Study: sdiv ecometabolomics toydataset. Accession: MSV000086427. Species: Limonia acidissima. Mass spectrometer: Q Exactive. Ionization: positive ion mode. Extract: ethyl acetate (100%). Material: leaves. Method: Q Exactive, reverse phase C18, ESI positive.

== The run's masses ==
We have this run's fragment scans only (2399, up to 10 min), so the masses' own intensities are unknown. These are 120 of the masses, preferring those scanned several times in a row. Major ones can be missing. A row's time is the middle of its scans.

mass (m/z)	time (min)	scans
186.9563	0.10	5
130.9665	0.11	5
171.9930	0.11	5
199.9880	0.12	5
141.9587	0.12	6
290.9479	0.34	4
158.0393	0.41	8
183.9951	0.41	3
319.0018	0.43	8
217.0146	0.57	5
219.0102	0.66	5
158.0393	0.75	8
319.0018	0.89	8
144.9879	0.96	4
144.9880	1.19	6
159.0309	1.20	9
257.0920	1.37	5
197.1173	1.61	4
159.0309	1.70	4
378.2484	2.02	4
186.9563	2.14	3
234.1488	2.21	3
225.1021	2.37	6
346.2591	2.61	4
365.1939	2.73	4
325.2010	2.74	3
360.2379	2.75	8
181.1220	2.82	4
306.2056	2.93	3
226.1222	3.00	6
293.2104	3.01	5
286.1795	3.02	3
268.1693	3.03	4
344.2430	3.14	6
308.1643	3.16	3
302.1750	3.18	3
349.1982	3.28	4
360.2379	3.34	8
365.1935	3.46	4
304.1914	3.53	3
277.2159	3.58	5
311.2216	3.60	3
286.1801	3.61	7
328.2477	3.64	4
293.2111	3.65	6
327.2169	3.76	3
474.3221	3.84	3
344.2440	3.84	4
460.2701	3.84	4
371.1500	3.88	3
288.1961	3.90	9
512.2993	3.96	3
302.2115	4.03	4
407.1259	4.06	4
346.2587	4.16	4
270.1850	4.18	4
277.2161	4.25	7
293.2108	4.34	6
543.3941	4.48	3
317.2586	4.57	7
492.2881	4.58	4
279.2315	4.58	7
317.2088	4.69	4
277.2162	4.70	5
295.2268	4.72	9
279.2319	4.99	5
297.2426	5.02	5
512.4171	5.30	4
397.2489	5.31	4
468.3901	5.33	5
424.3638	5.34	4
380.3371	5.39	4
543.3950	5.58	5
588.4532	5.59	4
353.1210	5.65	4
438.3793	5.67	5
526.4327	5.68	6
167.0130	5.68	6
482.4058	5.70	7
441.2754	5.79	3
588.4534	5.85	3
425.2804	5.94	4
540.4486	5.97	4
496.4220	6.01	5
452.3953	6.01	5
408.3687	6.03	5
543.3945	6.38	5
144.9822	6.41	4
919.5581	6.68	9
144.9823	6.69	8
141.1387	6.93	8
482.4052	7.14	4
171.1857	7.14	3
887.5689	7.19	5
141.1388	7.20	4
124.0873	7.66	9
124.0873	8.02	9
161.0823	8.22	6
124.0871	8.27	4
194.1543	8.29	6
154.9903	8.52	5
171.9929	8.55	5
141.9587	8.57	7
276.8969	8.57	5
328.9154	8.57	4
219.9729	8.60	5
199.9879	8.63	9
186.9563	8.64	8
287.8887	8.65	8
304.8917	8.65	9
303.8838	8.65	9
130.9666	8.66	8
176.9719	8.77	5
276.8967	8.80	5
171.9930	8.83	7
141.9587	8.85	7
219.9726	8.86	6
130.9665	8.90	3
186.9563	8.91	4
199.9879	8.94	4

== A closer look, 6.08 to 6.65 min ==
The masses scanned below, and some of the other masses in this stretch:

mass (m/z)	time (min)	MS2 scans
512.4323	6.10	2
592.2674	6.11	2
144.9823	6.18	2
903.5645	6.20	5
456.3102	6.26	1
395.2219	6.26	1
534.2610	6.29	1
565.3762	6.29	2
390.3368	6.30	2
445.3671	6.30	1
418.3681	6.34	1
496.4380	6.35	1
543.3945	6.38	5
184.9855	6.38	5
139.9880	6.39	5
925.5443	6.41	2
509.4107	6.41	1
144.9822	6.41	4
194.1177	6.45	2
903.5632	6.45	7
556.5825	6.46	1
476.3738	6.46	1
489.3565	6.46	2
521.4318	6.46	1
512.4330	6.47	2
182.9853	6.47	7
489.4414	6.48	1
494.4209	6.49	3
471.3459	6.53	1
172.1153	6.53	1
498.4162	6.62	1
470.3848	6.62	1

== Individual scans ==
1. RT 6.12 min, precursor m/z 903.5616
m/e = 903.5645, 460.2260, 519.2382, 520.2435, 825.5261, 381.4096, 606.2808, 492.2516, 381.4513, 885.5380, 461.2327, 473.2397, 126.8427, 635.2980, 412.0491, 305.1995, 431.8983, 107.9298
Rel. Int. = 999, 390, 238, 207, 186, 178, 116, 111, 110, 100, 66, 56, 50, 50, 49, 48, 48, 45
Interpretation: Ion formula probably C55H75N4O7+. A better scan would help confirm this.
Peaks: m/z 381.4096 C26H53O+; m/z 473.2397 C24H33N4O6+; m/z 520.2435 C29H34N3O6+; m/z 635.2980 C40H43O7+; m/z 825.5261 C54H69N2O5+ loss of CH6N2O2; m/z 903.5645 C55H75N4O7+ (precursor)

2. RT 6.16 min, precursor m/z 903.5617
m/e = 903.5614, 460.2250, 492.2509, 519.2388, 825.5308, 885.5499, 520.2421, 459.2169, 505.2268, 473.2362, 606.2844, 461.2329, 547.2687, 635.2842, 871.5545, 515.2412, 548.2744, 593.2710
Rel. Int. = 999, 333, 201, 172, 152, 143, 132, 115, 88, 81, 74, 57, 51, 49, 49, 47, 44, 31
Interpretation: Likely formula C55H74N4O7 ([M+H]+, ion C55H75N4O7+).
Peaks: m/z 460.2250 C27H30N3O4+; m/z 473.2362 C31H29N4O+; m/z 492.2509 C28H34N3O5+; m/z 505.2268 C31H29N4O3+; m/z 515.2412 C32H35O6+; m/z 520.2421 C29H34N3O6+; m/z 548.2744 C31H38N3O6+; m/z 606.2844 C38H40NO6+; m/z 635.2842 C37H39N4O6+; m/z 825.5308 C53H69N4O4+ loss of C2H6O3; m/z 885.5499 C55H73N4O6+ loss of H2O; m/z 903.5614 C55H75N4O7+ (precursor)
Chance of each structure for C55H74N4O7 [M+H]+: C=Cc1c(C)c2cc3nc(c4c5nc(cc6[nH]c(cc1[nH]2)c(C)c6CC)C(C)=C5C(=O)OC4(O)C(=O)OC)C(CCC(=O)OCC=C(C)CCCC(C)CCCC(C)CCCC(C)C)C3C: 0.18; C=Cc1c(C)c2cc3nc(c4c5nc(cc6[nH]c(cc1[nH]2)c(C)c6CC)C(C)=C5C1(O)OOC41C(=O)OC)C(CCC(=O)OCC=C(C)CCCC(C)CCCC(C)CCCC(C)C)C3C: 0.03; none of these: 0.79

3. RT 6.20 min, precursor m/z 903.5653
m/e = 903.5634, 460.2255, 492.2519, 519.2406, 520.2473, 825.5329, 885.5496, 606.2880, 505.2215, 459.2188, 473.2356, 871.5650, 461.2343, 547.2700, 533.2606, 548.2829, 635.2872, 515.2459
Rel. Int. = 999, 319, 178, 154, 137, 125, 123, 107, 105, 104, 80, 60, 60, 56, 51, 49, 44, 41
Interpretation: Likely formula C55H74N4O7 ([M+H]+, ion C55H75N4O7+).
Peaks: m/z 548.2829 C36H38NO4+; m/z 606.2880 C38H40NO6+; m/z 635.2872 C37H39N4O6+; m/z 825.5329 C53H69N4O4+ loss of C2H6O3; m/z 885.5496 C55H73N4O6+ loss of H2O; m/z 903.5634 C55H75N4O7+ (precursor)
Chance of each structure for C55H74N4O7 [M+H]+: C=Cc1c(C)c2cc3nc(c4c5nc(cc6[nH]c(cc1[nH]2)c(C)c6CC)C(C)=C5C(=O)OC4(O)C(=O)OC)C(CCC(=O)OCC=C(C)CCCC(C)CCCC(C)CCCC(C)C)C3C: 0.18; C=Cc1c(C)c2cc3nc(c4c5nc(cc6[nH]c(cc1[nH]2)c(C)c6CC)C(C)=C5C1(O)OOC41C(=O)OC)C(CCC(=O)OCC=C(C)CCCC(C)CCCC(C)CCCC(C)C)C3C: 0.03; none of these: 0.79

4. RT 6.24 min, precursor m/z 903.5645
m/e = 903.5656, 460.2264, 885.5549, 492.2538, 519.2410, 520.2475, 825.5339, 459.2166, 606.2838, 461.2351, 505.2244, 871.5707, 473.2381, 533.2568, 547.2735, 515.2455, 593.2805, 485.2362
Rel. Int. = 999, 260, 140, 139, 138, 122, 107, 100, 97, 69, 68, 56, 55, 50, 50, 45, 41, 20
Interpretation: Likely formula C55H74N4O7 ([M+H]+, ion C55H75N4O7+).
Peaks: m/z 473.2381 C24H33N4O6+; m/z 485.2362 C32H29N4O+; m/z 492.2538 C33H34NO3+; m/z 593.2805 C35H37N4O5+; m/z 606.2838 C38H40NO6+; m/z 825.5339 C53H69N4O4+ loss of C2H6O3; m/z 885.5549 C55H73N4O6+ loss of H2O; m/z 903.5656 C55H75N4O7+ (precursor)
Chance of each structure for C55H74N4O7 [M+H]+: C=Cc1c(C)c2cc3nc(c4c5nc(cc6[nH]c(cc1[nH]2)c(C)c6CC)C(C)=C5C(=O)OC4(O)C(=O)OC)C(CCC(=O)OCC=C(C)CCCC(C)CCCC(C)CCCC(C)C)C3C: 0.18; C=Cc1c(C)c2cc3nc(c4c5nc(cc6[nH]c(cc1[nH]2)c(C)c6CC)C(C)=C5C1(O)OOC41C(=O)OC)C(CCC(=O)OCC=C(C)CCCC(C)CCCC(C)CCCC(C)C)C3C: 0.03; none of these: 0.79

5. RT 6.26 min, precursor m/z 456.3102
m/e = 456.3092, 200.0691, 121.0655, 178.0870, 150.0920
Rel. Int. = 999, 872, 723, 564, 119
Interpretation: Small ions: 150.0920 C9H12NO+, 121.0655 C8H9O+.

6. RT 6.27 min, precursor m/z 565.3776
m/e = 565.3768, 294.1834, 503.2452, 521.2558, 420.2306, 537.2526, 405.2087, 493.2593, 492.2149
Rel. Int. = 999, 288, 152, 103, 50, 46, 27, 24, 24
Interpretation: Ion formula probably C36H50N2NaO2+. Class: Benzene and substituted derivatives. This ion alone may not settle the call.
Peaks: m/z 294.1834 C18H25NNaO+; m/z 420.2306 C28H31NNaO+; m/z 565.3768 C36H50N2NaO2+ (precursor)

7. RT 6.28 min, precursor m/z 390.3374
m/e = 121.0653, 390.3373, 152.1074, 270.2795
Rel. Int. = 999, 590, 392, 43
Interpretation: [M+H]+ of C25H43NO2; a weak lead is N-[2-(4-hydroxyphenyl)ethyl]-N-methylhexadecanamide, CCCCCCCCCCCCCCCC(=O)N(C)CCc1ccc(O)cc1 or something close to it.
Peaks: m/z 121.0653 C8H9O+; m/z 152.1074 C9H14NO+; m/z 270.2795 C17H36NO+; m/z 390.3373 C25H44NO2+ (precursor)
Chance of each structure for C25H43NO2 [M+H]+: N-[2-(4-hydroxyphenyl)ethyl]-N-methylhexadecanamide, CCCCCCCCCCCCCCCC(=O)N(C)CCc1ccc(O)cc1: 0.42; none of these: 0.58

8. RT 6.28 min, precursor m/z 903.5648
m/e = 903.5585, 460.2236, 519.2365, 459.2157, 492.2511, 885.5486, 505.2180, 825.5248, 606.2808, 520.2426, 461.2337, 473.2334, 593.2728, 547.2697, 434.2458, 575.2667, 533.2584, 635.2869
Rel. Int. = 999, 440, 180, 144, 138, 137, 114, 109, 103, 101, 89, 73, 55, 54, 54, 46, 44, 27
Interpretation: Likely formula C55H74N4O7 ([M+H]+, ion C55H75N4O7+).
Peaks: m/z 434.2458 C26H32N3O3+; m/z 460.2236 C27H30N3O4+; m/z 492.2511 C28H34N3O5+; m/z 519.2365 C31H35O7+; m/z 520.2426 C29H34N3O6+; m/z 533.2584 C33H33N4O3+; m/z 575.2667 C35H35N4O4+; m/z 635.2869 C37H39N4O6+; m/z 825.5248 C54H69N2O5+ loss of CH6N2O2; m/z 903.5585 C55H75N4O7+ (precursor)
Chance of each structure for C55H74N4O7 [M+H]+: C=Cc1c(C)c2cc3nc(c4c5nc(cc6[nH]c(cc1[nH]2)c(C)c6CC)C(C)=C5C(=O)OC4(O)C(=O)OC)C(CCC(=O)OCC=C(C)CCCC(C)CCCC(C)CCCC(C)C)C3C: 0.18; C=Cc1c(C)c2cc3nc(c4c5nc(cc6[nH]c(cc1[nH]2)c(C)c6CC)C(C)=C5C1(O)OOC41C(=O)OC)C(CCC(=O)OCC=C(C)CCCC(C)CCCC(C)CCCC(C)C)C3C: 0.03; none of these: 0.79

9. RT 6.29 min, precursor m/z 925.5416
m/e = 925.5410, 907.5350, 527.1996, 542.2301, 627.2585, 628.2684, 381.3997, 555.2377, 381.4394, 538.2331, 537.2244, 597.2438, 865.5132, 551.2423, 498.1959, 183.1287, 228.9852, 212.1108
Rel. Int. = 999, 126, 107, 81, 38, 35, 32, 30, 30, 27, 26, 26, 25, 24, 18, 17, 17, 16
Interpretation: Likely formula C55H74N4O7 ([M+Na]+, ion C55H74N4NaO7+). Class: Tetrapyrroles and derivatives. This ion alone may not settle the call.
Peaks: m/z 527.1996 C34H27N2O4+; m/z 597.2438 C32H36N3NaO7+•; m/z 627.2585 C36H36N4NaO5+; m/z 865.5132 C54H70N2NaO6+ loss of CH4N2O; m/z 907.5350 C55H72N4NaO6+ loss of H2O; m/z 925.5410 C55H74N4NaO7+ (precursor)

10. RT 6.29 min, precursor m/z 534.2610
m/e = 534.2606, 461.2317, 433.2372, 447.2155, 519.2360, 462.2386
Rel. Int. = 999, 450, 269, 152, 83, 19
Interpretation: Ranked ion formulas (unconfirmed): C28H41NO7P+, score 0.31.

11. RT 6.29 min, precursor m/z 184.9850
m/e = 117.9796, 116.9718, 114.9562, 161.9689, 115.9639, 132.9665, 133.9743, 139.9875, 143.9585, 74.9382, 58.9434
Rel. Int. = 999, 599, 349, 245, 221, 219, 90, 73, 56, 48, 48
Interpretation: Reads as inorganic or metal-containing ion.

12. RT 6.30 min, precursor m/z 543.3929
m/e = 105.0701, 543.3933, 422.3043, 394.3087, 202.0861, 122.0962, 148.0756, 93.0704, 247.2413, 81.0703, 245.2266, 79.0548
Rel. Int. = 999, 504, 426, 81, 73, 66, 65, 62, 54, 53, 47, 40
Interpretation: Likely formula C36H50N2O2 ([M+H]+, ion C36H51N2O2+).
Peaks: m/z 79.0548 C6H7+; m/z 81.0703 C6H9+; m/z 93.0704 C7H9+; m/z 105.0701 C8H9+; m/z 122.0962 C8H12N+; m/z 148.0756 C9H10NO+; m/z 202.0861 C12H12NO2+; m/z 245.2266 C18H29+; m/z 247.2413 C18H31+; m/z 422.3043 C28H40NO2+; m/z 543.3933 C36H51N2O2+ (precursor)

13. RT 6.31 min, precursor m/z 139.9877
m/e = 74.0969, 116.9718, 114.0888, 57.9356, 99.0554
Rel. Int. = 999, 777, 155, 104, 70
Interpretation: Reads as inorganic or metal-containing ion. A better scan would help confirm this.

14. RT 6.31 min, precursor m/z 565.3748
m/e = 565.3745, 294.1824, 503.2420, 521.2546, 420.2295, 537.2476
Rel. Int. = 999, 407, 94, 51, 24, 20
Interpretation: Ion formula probably C36H50N2NaO2+. This ion alone may not settle the call.
Peaks: m/z 294.1824 C18H25NNaO+; m/z 420.2295 C28H31NNaO+; m/z 565.3745 C36H50N2NaO2+ (precursor)

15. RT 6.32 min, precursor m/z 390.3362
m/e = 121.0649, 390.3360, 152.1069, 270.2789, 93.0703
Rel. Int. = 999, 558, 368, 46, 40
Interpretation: [M+H]+ of C25H43NO2; a weak lead is N-[2-(4-hydroxyphenyl)ethyl]-N-methylhexadecanamide, CCCCCCCCCCCCCCCC(=O)N(C)CCc1ccc(O)cc1 or something close to it.
Peaks: m/z 93.0703 C7H9+; m/z 121.0649 C8H9O+; m/z 152.1069 C9H14NO+; m/z 270.2789 C17H36NO+; m/z 390.3360 C25H44NO2+ (precursor)
Chance of each structure for C25H43NO2 [M+H]+: N-[2-(4-hydroxyphenyl)ethyl]-N-methylhexadecanamide, CCCCCCCCCCCCCCCC(=O)N(C)CCc1ccc(O)cc1: 0.42; none of these: 0.58

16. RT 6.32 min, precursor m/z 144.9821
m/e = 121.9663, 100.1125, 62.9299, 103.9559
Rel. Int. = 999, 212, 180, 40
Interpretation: Ion formula probably C5H2N2NaS+. This spectrum alone may not be enough to confirm it. Much of the strong signal is not assigned to this ion.

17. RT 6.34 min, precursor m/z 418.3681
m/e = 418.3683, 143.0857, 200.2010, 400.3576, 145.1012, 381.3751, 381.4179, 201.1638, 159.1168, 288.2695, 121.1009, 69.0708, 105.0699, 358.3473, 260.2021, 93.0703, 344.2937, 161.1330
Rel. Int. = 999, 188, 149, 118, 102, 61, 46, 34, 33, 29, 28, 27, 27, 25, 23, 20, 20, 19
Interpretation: Ion formula C27H48NO2+; adduct and structure open.
Peaks: m/z 69.0708 C5H9+; m/z 93.0703 C7H9+; m/z 105.0699 C8H9+; m/z 121.1009 C9H13+; m/z 143.0857 C11H11+; m/z 145.1012 C11H13+; m/z 159.1168 C12H15+; m/z 161.1330 C12H17+; m/z 200.2010 C12H26NO+; m/z 201.1638 C15H21+; m/z 260.2021 C17H26NO+; m/z 288.2695 C20H34N+; m/z 344.2937 C23H38NO+ loss of C4H10O; m/z 358.3473 C25H44N+ loss of C2H4O2; m/z 400.3576 C27H46NO+ loss of H2O; m/z 418.3683 C27H48NO2+ (precursor)

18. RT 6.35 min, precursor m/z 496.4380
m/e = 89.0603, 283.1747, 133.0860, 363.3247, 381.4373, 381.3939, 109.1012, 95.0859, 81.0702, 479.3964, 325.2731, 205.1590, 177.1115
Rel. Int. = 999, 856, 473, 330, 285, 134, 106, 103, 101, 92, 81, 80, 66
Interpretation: Small ions: 109.1012 C8H13+, 95.0859 C7H11+, 89.0603 C4H9O2+, 81.0702 C6H9+. Possible markers: 89.0603 (polyethylene glycol unit).

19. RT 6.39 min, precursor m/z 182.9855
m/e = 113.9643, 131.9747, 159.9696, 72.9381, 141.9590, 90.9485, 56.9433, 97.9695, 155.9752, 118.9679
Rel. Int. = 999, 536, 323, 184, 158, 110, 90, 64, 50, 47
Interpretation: Reads as inorganic or metal-containing ion.

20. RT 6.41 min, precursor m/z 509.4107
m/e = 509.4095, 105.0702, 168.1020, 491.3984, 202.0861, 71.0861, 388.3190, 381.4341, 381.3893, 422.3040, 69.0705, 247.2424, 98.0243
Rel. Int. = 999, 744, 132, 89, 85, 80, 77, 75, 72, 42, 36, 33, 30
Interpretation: Level 4: C33H52N2O2 | [M+H]+.
Peaks: m/z 69.0705 C5H9+; m/z 71.0861 C5H11+; m/z 98.0243 C4H4NO2+; m/z 105.0702 C8H9+; m/z 168.1020 C9H14NO2+; m/z 202.0861 C12H12NO2+; m/z 247.2424 C18H31+; m/z 422.3040 C28H40NO2+ loss of C5H13N; m/z 491.3984 C33H51N2O+ loss of H2O; m/z 509.4095 C33H53N2O2+ (precursor)

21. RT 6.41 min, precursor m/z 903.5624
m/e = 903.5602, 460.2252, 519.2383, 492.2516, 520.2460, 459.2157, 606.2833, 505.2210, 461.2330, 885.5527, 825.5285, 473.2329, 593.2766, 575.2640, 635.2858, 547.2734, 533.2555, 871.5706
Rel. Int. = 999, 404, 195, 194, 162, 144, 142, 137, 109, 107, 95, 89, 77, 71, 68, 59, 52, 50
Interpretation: Likely formula C55H74N4O7 ([M+H]+, ion C55H75N4O7+).
Peaks: m/z 505.2210 C30H33O7+; m/z 520.2460 C29H34N3O6+; m/z 593.2766 C35H37N4O5+; m/z 606.2833 C38H40NO6+; m/z 635.2858 C37H39N4O6+; m/z 885.5527 C55H73N4O6+ loss of H2O; m/z 903.5602 C55H75N4O7+ (precursor)
Chance of each structure for C55H74N4O7 [M+H]+: C=Cc1c(C)c2cc3nc(c4c5nc(cc6[nH]c(cc1[nH]2)c(C)c6CC)C(C)=C5C(=O)OC4(O)C(=O)OC)C(CCC(=O)OCC=C(C)CCCC(C)CCCC(C)CCCC(C)C)C3C: 0.18; C=Cc1c(C)c2cc3nc(c4c5nc(cc6[nH]c(cc1[nH]2)c(C)c6CC)C(C)=C5C1(O)OOC41C(=O)OC)C(CCC(=O)OCC=C(C)CCCC(C)CCCC(C)CCCC(C)C)C3C: 0.03; none of these: 0.79

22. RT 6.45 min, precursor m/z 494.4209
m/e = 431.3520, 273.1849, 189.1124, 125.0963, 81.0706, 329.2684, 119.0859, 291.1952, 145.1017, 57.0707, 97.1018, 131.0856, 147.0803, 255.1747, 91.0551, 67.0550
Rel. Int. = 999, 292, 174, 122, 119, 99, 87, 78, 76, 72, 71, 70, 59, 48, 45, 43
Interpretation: Ranked ion formulas (unconfirmed): C30H56NO4+, score 0.76. Assuming C30H56NO4+: assigned ions: 431.3520 C28H47O3+, 329.2684 C19H37O4+, 255.1747 C18H23O+, 189.1124 C9H17O4+, 147.0803 C10H11O+, 145.1017 C11H13+, 131.0856 C10H11+, 125.0963 C8H13O+, 119.0859 C9H11+, 97.1018 C7H13+, 91.0551 C7H7+, 81.0706 C6H9+, 67.0550 C5H7+, 57.0707 C4H9+.

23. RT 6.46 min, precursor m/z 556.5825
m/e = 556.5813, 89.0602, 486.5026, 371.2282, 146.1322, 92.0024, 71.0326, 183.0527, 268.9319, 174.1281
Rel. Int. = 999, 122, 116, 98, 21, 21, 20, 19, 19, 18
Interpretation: Small ions: 174.1281 C12H16N+, 89.0602 C4H9O2+. Possible markers: 89.0602 (polyethylene glycol unit).

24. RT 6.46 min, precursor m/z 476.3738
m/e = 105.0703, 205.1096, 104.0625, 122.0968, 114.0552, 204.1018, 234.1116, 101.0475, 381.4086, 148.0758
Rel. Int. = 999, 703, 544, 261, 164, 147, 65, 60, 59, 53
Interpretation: Ion formula probably C29H50NO4+. A better scan would help confirm this.
Peaks: m/z 104.0625 C8H8+•; m/z 105.0703 C8H9+; m/z 204.1018 C12H14NO2+; m/z 205.1096 C12H15NO2+•; m/z 234.1116 C13H16NO3+

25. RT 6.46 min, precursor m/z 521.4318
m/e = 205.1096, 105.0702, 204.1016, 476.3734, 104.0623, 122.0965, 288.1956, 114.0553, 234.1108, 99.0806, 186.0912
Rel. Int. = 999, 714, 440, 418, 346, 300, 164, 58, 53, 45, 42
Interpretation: Ranked ion formulas (unconfirmed): C31H57N2O4+, score 0.51. Assuming C31H57N2O4+: assigned ions: 476.3734 C29H50NO4+, 204.1016 C12H14NO2+, 186.0912 C12H12NO+, 122.0965 C8H12N+, 114.0553 C5H8NO2+, 105.0702 C8H9+, 99.0806 C6H11O+. Mass differences fit C2H7N to 476.3734.

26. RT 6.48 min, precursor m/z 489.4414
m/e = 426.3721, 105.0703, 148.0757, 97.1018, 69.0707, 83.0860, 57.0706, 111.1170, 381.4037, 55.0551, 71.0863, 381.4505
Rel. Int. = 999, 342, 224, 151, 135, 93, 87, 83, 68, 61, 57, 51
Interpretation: Ranked ion formulas (unconfirmed): C31H57N2O2+, score 0.63. Top candidate: [M+H]+ of C31H56N2O2. Assuming C31H57N2O2+: fragment formulas: 426.3721 C29H48NO+, 148.0757 C9H10NO+, 111.1170 C8H15+, 105.0703 C8H9+, 97.1018 C7H13+, 83.0860 C6H11+, 71.0863 C5H11+, 69.0707 C5H9+, 57.0706 C4H9+, 55.0551 C4H7+.

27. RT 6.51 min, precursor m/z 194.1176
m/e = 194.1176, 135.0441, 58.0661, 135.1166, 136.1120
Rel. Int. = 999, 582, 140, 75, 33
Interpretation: Likely formula C11H16NO2 ([M]+, ion C11H16NO2+).
Peaks: m/z 58.0661 C3H8N+; m/z 135.0441 C8H7O2+ loss of C3H9N; m/z 135.1166 C10H15+ loss of CHNO2; m/z 136.1120 C9H14N+ loss of C2H2O2; m/z 194.1176 C11H16NO2+ (precursor)
Chance of each structure for C11H16NO2 [M]+: (4-carboxyphenyl)methyl-trimethylazanium, C[N+](C)(C)Cc1ccc(C(=O)O)cc1: 0.56; (3-carboxyphenyl)methyl-trimethylazanium, C[N+](C)(C)Cc1cccc(C(=O)O)c1: 0.06; none of these: 0.38

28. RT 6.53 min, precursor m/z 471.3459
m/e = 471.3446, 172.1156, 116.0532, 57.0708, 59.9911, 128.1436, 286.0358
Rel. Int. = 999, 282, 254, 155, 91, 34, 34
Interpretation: Ion formula probably C30H47O4+. A better scan would help confirm this.

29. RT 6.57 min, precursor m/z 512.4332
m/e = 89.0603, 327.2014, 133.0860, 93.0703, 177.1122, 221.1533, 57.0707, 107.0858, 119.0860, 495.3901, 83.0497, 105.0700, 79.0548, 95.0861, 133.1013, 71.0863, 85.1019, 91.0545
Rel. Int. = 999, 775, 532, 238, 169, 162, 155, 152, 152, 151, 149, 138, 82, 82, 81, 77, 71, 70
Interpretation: Small ions: 133.1013 C10H13+, 119.0860 C9H11+, 107.0858 C8H11+, 105.0700 C8H9+, 95.0861 C7H11+, 93.0703 C7H9+, 91.0545 C7H7+, 89.0603 C4H9O2+, 85.1019 C6H13+, 83.0497 C5H7O+, 79.0548 C6H7+, 71.0863 C5H11+, 57.0707 C4H9+. Possible markers: 89.0603 (polyethylene glycol unit).

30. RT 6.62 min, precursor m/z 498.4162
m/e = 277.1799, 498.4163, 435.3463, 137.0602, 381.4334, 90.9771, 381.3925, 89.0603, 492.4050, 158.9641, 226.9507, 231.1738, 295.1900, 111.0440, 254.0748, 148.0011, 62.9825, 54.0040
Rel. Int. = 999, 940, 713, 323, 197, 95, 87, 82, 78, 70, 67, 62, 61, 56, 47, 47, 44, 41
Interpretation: Ranked ion formulas (unconfirmed): C29H56NO5+, score 0.39. Small ions: 89.0603 C4H9O2+.

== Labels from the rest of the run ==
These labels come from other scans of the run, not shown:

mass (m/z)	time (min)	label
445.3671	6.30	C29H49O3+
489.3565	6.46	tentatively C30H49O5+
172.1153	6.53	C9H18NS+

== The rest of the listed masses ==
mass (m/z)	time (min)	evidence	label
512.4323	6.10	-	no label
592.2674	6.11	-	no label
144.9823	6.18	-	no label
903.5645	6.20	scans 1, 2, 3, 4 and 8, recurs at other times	probably C55H74N4O7 [M+H]+ (perhaps background, or a peak's tail)
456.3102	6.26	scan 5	no label
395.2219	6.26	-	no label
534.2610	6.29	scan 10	no label
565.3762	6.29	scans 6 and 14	tentatively C36H50N2NaO2+
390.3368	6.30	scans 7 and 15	tentatively N-[2-(4-hydroxyphenyl)ethyl]-N-methylhexadecanamide or an isomer, C25H43NO2 [M+H]+
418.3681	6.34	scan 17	C27H48NO2+
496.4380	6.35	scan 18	no label
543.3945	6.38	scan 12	probably C36H50N2O2 [M+H]+
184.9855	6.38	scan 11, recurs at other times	probably an inorganic or metal-containing ion (perhaps background, or a peak's tail)
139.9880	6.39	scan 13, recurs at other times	probably an inorganic or metal-containing ion (perhaps background, or a peak's tail)
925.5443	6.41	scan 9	probably C55H74N4O7 [M+Na]+
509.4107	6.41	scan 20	probably C33H52N2O2 [M+H]+
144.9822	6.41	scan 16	tentatively C5H2N2NaS+ (the spectrum may be mixed)
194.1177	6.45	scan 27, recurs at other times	probably C11H16NO2 [M]+ (perhaps background, or a peak's tail)
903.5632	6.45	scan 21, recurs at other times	probably C55H74N4O7 [M+H]+ (perhaps background, or a peak's tail)
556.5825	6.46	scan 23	no label
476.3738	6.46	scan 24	tentatively C29H50NO4+
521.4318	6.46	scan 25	no label
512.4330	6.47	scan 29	no label
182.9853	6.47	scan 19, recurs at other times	probably an inorganic or metal-containing ion (perhaps background, or a peak's tail)
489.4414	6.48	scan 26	no label
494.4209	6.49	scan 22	no label
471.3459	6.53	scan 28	tentatively C30H47O4+
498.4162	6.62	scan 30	no label
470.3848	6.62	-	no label